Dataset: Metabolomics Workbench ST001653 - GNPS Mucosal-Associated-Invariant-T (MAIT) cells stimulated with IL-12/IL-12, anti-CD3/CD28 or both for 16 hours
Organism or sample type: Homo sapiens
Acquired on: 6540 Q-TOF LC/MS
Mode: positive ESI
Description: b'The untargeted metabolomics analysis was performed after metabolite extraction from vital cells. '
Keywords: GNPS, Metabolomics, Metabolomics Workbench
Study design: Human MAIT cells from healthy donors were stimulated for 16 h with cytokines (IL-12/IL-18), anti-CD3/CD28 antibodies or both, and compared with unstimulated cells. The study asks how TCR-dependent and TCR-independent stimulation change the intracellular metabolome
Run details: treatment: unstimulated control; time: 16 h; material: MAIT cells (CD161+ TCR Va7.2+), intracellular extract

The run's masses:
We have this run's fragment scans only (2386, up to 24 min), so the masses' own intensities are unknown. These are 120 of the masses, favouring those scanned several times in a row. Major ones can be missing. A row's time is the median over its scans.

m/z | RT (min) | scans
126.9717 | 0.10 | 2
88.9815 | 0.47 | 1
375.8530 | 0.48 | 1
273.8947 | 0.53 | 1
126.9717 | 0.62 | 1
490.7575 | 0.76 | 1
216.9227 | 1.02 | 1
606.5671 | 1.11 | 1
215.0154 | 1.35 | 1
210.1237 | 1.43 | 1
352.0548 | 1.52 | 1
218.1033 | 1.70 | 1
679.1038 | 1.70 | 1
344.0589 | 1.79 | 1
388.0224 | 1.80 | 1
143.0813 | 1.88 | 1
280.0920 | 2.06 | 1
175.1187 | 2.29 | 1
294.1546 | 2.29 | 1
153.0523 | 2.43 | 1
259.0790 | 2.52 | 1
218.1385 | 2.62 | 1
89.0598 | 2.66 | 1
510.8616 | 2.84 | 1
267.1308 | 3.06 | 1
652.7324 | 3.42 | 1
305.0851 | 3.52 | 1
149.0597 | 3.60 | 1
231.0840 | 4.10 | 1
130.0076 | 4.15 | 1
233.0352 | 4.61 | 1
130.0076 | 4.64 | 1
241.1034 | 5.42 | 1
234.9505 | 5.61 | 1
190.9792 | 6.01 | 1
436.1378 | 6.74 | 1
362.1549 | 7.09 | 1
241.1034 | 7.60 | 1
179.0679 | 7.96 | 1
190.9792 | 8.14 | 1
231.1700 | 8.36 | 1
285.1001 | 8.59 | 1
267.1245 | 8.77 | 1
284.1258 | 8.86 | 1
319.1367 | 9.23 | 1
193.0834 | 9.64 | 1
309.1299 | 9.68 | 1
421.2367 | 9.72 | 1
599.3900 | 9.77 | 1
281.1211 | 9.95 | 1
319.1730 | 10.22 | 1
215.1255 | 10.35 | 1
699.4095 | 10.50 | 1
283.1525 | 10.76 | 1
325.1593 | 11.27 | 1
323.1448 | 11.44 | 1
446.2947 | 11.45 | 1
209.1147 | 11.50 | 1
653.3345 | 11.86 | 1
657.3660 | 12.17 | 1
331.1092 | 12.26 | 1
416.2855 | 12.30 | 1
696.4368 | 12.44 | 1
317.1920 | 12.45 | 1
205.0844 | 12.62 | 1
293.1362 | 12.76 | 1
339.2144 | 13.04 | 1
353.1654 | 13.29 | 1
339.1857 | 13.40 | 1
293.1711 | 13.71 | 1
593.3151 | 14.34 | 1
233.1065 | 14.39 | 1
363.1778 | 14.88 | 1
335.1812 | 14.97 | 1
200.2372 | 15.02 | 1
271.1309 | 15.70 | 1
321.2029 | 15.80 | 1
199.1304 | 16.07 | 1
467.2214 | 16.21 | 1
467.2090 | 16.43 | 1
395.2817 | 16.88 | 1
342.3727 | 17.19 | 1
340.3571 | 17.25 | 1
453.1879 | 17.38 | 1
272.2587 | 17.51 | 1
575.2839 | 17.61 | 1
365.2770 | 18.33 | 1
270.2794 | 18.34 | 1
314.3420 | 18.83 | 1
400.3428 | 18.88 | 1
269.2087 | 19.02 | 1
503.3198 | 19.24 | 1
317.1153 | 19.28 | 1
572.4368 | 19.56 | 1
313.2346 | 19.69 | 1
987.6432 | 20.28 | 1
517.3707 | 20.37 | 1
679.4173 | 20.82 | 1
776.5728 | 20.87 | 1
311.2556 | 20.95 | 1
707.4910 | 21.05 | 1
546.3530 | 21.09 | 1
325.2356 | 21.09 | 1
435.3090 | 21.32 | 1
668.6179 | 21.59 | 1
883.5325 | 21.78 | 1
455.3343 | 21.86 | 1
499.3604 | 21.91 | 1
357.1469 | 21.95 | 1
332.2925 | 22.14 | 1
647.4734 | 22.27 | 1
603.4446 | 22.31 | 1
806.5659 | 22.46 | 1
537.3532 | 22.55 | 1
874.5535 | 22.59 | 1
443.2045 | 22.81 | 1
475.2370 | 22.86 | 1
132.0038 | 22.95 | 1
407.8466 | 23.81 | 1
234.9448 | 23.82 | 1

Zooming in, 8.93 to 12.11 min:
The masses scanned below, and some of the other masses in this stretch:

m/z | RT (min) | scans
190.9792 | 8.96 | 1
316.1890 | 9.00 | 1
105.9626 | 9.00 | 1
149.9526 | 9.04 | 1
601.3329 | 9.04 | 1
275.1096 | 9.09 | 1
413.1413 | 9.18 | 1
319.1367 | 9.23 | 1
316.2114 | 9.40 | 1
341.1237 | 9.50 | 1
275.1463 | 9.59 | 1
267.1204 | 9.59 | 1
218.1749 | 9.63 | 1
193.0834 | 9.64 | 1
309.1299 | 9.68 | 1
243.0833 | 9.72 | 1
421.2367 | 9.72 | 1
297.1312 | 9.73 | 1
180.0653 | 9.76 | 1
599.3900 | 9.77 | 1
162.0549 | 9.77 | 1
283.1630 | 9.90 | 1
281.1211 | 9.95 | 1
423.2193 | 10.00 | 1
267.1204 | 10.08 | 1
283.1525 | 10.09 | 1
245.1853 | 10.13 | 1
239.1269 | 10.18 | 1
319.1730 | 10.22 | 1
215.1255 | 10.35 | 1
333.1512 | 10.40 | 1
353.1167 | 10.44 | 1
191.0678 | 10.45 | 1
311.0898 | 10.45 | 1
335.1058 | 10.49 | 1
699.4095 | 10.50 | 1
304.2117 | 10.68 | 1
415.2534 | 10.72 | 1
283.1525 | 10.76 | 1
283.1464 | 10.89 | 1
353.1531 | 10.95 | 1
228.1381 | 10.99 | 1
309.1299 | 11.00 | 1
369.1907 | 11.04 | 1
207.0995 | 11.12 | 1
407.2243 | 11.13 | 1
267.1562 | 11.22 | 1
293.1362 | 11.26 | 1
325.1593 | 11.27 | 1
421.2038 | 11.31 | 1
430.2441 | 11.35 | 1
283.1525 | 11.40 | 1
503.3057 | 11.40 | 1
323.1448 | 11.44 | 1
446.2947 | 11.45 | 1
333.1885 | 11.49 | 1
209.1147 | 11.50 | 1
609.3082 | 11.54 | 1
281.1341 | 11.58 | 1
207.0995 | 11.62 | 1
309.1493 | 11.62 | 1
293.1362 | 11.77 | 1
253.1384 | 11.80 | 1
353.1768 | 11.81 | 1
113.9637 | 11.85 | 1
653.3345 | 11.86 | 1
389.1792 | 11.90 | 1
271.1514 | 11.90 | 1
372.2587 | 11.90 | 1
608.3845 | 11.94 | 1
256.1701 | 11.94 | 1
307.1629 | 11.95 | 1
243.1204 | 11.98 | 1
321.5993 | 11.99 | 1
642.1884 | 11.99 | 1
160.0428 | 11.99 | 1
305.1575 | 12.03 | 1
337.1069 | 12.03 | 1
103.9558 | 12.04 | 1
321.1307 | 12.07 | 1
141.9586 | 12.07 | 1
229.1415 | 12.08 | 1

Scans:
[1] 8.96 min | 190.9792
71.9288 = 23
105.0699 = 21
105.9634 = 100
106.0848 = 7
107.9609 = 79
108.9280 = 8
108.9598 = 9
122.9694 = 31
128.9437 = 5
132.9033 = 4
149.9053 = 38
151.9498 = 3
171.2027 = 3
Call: Reads as inorganic or metal-containing ion. Confidence 0.65.

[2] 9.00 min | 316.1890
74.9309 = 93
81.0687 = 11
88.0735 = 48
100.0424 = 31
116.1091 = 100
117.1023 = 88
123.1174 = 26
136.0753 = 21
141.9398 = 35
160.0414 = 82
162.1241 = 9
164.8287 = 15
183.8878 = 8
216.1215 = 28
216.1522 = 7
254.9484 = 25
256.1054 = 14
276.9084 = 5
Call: Small ions: 123.1174 C9H15+, 117.1023 C5H13N2O+.

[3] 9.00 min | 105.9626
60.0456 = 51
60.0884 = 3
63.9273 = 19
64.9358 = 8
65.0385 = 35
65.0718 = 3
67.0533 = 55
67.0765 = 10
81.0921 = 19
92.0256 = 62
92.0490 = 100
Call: No annotation.

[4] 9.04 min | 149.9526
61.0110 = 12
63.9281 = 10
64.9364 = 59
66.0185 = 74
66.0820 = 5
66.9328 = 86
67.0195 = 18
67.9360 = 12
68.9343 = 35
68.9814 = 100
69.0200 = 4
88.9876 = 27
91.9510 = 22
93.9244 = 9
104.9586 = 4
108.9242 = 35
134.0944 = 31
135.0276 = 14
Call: Reads as inorganic or metal-containing ion. Confidence 0.65.

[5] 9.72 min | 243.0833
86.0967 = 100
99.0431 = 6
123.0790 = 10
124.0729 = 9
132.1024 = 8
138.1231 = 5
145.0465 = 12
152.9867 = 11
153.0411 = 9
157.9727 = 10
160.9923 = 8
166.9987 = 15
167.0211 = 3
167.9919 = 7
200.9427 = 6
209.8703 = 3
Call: No annotation.

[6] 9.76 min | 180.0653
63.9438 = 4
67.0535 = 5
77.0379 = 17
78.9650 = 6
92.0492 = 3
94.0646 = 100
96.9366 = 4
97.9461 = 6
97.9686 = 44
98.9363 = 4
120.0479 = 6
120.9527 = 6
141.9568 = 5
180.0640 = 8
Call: Ion formula C9H10NO3+; adduct and structure open. Another ion of the same compound would help confirm this. Confidence 0.92.
Peak formulas, by exact mass: 67.0535 = C5H7+; 77.0379 = C6H5+; 94.0646 = C6H8N+ (C3H2O3 lost); 180.0640 = precursor

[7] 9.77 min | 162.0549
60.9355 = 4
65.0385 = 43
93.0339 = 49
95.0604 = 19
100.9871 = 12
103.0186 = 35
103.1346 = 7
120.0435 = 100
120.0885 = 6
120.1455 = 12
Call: Likely formula C9H7NO2 ([M+H]+, ion C9H8NO2+). Confidence 0.97.
Peak formulas, by exact mass: 65.0385 = C5H5+ (C4H3NO2 lost); 93.0339 = C6H5O+ (C3H3NO lost); 120.0435 = C7H6NO+ (C2H2O lost)

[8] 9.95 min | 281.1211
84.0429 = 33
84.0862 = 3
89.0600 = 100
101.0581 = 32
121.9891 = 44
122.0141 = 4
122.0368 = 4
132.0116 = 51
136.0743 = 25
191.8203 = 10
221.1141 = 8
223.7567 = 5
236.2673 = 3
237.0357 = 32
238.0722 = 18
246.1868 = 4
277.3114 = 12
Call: Mass differences fit C6H12O6 to 101.0581. Small ions: 89.0600 C4H9O2+. Commonly read as 89.0600 (polyethylene glycol unit), though other structures fit.

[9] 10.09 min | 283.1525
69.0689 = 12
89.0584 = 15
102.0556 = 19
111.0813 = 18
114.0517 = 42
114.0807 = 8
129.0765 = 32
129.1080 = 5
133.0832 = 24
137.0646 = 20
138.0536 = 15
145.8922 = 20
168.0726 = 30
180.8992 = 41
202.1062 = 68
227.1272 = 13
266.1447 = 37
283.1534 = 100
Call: Small ions: 111.0813 C7H11O+, 102.0556 C4H8NO2+.

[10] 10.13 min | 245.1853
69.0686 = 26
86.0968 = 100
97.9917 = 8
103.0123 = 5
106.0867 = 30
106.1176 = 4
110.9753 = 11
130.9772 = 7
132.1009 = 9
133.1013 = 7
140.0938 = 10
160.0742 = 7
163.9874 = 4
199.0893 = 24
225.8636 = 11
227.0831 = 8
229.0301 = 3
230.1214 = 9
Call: Likely formula C12H24N2O3 ([M+H]+, ion C12H25N2O3+). Confidence 0.94.
Possible structures for C12H24N2O3 [M+H]+ (probability): Leucylleucine, CC(C)CC(N)C(=O)NC(CC(C)C)C(=O)O: 0.12; H-Leu-Ile-OH, CCC(C)C(NC(=O)C(N)CC(C)C)C(=O)O: 0.08; H-Ile-Leu-OH, CCC(C)C(N)C(=O)NC(CC(C)C)C(=O)O: 0.04; other: 0.76
Peak formulas, by exact mass: 86.0968 = C5H12N+; 106.0867 = C4H12NO2+; 132.1009 = C6H14NO2+; 133.1013 = C10H13+

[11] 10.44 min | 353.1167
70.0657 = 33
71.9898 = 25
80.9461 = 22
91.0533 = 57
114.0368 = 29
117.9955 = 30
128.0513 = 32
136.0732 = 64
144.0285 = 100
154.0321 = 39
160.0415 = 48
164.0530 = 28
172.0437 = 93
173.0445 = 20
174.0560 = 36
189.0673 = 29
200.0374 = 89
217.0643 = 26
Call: Likely formula C16H20N2O5S ([M+H]+, ion C16H21N2O5S+). Confidence 0.94. Likely class: Carboxylic acids and derivatives.
Possible structures for C16H20N2O5S [M+H]+ (probability): Benzylpenicilloic acid, CC1(C)SC(C(NC(=O)Cc2ccccc2)C(=O)O)NC1C(=O)O: 0.33; CC1(C)C(C(=O)O)N2C(=O)C(NC(=O)Cc3ccccc3)C2[SH]1O: 0.14; other: 0.53
Peak formulas, by exact mass: 70.0657 = C4H8N+; 71.9898 = C2H2NS+; 91.0533 = C7H7+; 114.0368 = C5H8NS+; 117.9955 = C3H4NO2S+; 144.0285 = C5H6NO4+; 154.0321 = C7H8NOS+; 164.0530 = C9H10NS+; 200.0374 = C8H10NO3S+; 217.0643 = C8H13N2O3S+

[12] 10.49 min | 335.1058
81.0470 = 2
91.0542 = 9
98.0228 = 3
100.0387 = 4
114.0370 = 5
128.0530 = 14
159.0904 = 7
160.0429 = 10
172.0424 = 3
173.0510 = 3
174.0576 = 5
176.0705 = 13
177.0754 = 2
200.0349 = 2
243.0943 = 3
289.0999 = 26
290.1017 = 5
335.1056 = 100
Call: Tentative: Penicillin G (C16H18N2O4S, [M+H]+), CC1(C)SC2C(NC(=O)Cc3ccccc3)C(=O)N2C1C(=O)O, or a close isomer.
Peak formulas, by exact mass: 100.0387 = C4H6NO2+; 128.0530 = C6H10NS+; 160.0429 = C6H10NO2S+; 174.0576 = C7H12NO2S+; 176.0705 = C10H10NO2+; 200.0349 = C11H6NO3+; 243.0943 = C14H15N2S+ (C2H4O4 lost); 289.0999 = C15H17N2O2S+ (CH2O2 lost); 335.1056 = precursor

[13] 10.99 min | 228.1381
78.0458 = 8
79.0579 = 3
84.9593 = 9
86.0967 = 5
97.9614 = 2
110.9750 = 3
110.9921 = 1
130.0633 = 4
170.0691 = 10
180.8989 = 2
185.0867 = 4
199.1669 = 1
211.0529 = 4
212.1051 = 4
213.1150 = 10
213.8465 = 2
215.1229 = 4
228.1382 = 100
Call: Likely formula C15H17NO ([M+H]+, ion C15H18NO+).

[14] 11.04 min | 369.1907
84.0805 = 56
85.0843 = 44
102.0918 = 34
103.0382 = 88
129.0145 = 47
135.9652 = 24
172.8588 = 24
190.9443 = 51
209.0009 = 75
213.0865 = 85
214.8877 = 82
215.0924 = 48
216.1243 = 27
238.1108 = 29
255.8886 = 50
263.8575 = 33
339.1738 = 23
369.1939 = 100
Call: Small ions: 103.0382 C4H7O3+, 102.0918 C5H12NO+, 84.0805 C5H10N+. Commonly read as 84.0805 (lysine or pipecolate immonium), though other structures fit.

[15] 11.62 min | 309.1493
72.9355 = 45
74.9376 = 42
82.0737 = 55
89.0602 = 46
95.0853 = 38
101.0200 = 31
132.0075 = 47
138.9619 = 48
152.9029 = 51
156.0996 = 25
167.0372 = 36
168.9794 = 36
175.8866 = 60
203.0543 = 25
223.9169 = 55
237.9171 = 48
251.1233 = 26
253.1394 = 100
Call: Small ions: 95.0853 C7H11+, 89.0602 C4H9O2+. Commonly read as 89.0602 (polyethylene glycol unit), though other structures fit.

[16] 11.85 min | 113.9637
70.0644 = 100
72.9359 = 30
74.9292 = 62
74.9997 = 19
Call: Reads as inorganic or metal-containing ion. A better scan would help confirm this. Confidence 0.69.

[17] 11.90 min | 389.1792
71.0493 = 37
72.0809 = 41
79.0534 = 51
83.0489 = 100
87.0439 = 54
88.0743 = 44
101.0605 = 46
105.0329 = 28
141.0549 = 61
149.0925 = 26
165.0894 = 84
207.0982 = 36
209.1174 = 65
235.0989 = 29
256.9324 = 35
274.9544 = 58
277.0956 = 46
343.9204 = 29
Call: Mass differences fit C6H12O6 to 209.1174. Small ions: 141.0549 C7H9O3+, 101.0605 C5H9O2+, 87.0439 C4H7O2+, 79.0534 C6H7+, 72.0809 C4H10N+, 71.0493 C4H7O+.

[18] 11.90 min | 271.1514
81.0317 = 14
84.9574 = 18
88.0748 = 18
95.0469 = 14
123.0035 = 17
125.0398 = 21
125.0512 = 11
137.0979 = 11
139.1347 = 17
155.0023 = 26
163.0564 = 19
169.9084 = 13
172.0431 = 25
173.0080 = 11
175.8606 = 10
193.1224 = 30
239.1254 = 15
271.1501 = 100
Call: Mass differences fit CH4O to 239.1254. Small ions: 88.0748 C4H10NO+.

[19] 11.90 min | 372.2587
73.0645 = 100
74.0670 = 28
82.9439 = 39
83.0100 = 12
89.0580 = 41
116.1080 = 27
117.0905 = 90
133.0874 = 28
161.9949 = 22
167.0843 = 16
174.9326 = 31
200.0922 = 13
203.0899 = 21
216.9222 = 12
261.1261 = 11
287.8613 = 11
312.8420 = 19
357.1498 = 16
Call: Tentative composition C16H38NO8+.

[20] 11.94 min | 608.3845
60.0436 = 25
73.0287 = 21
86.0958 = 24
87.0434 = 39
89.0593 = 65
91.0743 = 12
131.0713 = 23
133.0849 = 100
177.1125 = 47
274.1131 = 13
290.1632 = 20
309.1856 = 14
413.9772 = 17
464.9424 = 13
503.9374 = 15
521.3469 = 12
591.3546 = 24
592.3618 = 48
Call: Ion formula C26H58NO14+; adduct and structure open. Confidence 0.98. Likely class: Organooxygen compounds.
Peak formulas, by exact mass: 73.0287 = C3H5O2+; 87.0434 = C4H7O2+; 89.0593 = C4H9O2+; 133.0849 = C6H13O3+; 177.1125 = C8H17O4+; 274.1131 = C8H20NO9+; 309.1856 = C21H25O2+

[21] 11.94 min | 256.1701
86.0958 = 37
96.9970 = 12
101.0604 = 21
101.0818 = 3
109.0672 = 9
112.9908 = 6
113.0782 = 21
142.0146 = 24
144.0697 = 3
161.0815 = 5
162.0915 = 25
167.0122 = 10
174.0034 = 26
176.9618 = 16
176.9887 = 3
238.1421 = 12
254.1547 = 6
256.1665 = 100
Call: Small ions: 86.0958 C5H12N+. Commonly read as 86.0958 (leucine or isoleucine immonium), though other structures fit.

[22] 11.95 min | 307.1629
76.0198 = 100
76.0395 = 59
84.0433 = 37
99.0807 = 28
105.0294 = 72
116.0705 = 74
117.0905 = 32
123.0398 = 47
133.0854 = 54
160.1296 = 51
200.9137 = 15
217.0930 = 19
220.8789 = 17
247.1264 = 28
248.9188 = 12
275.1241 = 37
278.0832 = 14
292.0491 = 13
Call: Small ions: 116.0705 C5H10NO2+, 99.0807 C6H11O+, 76.0395 C2H6NO2+.

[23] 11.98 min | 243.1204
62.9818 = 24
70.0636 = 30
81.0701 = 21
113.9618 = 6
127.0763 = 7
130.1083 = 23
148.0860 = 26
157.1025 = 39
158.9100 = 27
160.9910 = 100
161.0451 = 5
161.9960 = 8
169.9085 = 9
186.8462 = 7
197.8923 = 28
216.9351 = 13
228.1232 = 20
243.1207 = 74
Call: Small ions: 148.0860 C8H10N3+, 81.0701 C6H9+.

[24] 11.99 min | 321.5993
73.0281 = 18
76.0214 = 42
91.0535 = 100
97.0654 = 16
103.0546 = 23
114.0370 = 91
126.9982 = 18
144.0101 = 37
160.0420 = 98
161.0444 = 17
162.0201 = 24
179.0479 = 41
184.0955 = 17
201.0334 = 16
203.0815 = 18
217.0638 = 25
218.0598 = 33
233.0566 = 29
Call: Small ions: 103.0546 C8H7+, 97.0654 C6H9O+, 91.0535 C7H7+, 73.0281 C3H5O2+. Commonly read as 91.0535 (benzyl or tropylium), though other structures fit.

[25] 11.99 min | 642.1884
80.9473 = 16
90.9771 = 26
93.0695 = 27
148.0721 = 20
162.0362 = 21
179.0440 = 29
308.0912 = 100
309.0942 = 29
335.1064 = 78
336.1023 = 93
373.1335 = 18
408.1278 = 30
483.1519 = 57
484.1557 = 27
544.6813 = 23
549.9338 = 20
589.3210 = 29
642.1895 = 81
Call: Small ions: 93.0695 C7H9+.

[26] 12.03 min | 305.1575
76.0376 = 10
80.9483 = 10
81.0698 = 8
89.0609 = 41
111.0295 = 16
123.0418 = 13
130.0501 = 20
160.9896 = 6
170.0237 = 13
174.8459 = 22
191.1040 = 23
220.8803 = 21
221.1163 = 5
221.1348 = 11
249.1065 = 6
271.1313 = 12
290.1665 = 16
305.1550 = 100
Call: Tentative composition C12H26NaO7+. A better scan would help confirm this.

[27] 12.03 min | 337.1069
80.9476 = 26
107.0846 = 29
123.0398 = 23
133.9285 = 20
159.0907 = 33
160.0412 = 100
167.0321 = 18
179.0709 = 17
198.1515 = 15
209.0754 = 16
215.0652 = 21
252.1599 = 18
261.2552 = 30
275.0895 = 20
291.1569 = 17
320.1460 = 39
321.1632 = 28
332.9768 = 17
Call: Small ions: 159.0907 C10H11N2+, 107.0846 C8H11+. Commonly read as 159.0907 (tryptophan immonium), though other structures fit.

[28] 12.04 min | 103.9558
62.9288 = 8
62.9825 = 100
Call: Reads as inorganic or metal-containing ion. A better scan would help confirm this. Confidence 0.78.

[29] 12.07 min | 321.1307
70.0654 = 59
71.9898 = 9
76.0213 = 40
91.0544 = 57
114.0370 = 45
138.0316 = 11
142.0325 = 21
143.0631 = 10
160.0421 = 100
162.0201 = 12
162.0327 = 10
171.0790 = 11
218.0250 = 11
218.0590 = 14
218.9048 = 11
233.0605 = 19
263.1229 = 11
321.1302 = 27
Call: Small ions: 91.0544 C7H7+, 70.0654 C4H8N+. Commonly read as 91.0544 (benzyl or tropylium), 70.0654 (proline immonium), though other structures fit.

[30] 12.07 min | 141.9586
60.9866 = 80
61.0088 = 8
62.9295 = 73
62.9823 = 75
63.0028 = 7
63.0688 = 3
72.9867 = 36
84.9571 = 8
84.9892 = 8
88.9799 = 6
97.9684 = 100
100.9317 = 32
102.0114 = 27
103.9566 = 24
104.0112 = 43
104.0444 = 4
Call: Reads as inorganic or metal-containing ion. Confidence 0.80.

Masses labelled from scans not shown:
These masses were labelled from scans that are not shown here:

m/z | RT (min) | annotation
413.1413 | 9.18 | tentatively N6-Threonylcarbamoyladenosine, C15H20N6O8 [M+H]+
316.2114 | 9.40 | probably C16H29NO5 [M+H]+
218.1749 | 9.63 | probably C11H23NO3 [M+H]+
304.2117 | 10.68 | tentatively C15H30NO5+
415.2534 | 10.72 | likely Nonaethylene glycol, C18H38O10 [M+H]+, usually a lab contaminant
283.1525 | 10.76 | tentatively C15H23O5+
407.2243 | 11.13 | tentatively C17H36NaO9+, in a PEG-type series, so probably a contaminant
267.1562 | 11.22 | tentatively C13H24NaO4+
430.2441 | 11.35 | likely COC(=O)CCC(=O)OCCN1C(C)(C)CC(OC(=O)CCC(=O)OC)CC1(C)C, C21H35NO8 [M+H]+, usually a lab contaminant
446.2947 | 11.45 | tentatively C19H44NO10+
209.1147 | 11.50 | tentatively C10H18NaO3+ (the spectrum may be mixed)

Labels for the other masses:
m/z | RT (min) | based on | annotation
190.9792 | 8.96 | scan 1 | probably an inorganic or metal-containing ion
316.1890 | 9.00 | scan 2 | unknown
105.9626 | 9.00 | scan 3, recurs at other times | unknown (perhaps background, or a peak's tail)
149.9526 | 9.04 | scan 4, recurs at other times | probably an inorganic or metal-containing ion (perhaps background, or a peak's tail)
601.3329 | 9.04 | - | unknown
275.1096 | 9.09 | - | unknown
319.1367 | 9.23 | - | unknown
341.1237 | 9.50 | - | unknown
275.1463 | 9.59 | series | probably an ethoxylated polymer, one of a series with steps of C2H4O
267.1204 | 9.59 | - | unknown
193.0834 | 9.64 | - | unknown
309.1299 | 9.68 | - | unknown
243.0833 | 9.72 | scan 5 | unknown
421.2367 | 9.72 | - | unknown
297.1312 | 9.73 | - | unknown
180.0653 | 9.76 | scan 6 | probably C9H10NO3+
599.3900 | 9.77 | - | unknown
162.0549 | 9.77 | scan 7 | probably C9H7NO2 [M+H]+
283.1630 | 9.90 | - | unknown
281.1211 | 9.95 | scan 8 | unknown
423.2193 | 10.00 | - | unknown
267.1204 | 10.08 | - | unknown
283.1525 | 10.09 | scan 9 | unknown
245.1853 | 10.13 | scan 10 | probably C12H24N2O3 [M+H]+
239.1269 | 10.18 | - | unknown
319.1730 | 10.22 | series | probably an ethoxylated polymer, one of a series with steps of C2H4O
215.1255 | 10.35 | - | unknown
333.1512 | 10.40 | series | probably an ethoxylated polymer, one of a series with steps of C2H4O
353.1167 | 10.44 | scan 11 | probably C16H20N2O5S [M+H]+
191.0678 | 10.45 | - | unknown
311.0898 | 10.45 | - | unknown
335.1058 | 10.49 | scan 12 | tentatively Penicillin G or an isomer, C16H18N2O4S [M+H]+
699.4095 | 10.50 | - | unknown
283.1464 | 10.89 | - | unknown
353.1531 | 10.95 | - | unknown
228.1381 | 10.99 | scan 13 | probably C15H17NO [M+H]+
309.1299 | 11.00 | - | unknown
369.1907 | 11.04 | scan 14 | unknown
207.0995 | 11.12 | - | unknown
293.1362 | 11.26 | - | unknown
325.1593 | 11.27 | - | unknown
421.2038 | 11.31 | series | probably an ethoxylated polymer, one of a series with steps of C2H4O
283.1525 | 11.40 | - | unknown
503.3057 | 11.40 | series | probably an ethoxylated polymer, one of a series with steps of C2H4O
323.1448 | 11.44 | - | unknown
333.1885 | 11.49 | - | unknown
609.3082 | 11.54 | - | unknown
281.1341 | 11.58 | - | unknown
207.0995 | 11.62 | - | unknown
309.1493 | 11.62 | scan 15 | unknown
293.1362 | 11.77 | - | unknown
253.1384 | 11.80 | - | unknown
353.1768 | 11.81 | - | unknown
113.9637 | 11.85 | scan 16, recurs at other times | probably an inorganic or metal-containing ion (perhaps background, or a peak's tail)
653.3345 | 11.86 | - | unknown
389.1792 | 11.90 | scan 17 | unknown
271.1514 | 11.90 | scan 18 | unknown
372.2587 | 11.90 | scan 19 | tentatively C16H38NO8+
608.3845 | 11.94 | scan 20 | C26H58NO14+, in a PEG-type series, so probably a contaminant
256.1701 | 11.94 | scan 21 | unknown
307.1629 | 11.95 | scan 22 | unknown
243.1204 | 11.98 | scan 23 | unknown
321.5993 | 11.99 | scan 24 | unknown
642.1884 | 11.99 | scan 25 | unknown
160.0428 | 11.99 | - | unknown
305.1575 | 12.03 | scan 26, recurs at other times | tentatively C12H26NaO7+ (perhaps background, or a peak's tail)
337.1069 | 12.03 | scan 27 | unknown
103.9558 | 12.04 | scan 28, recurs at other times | probably an inorganic or metal-containing ion (perhaps background, or a peak's tail)
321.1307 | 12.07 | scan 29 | unknown
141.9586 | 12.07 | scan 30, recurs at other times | probably an inorganic or metal-containing ion (perhaps background, or a peak's tail)
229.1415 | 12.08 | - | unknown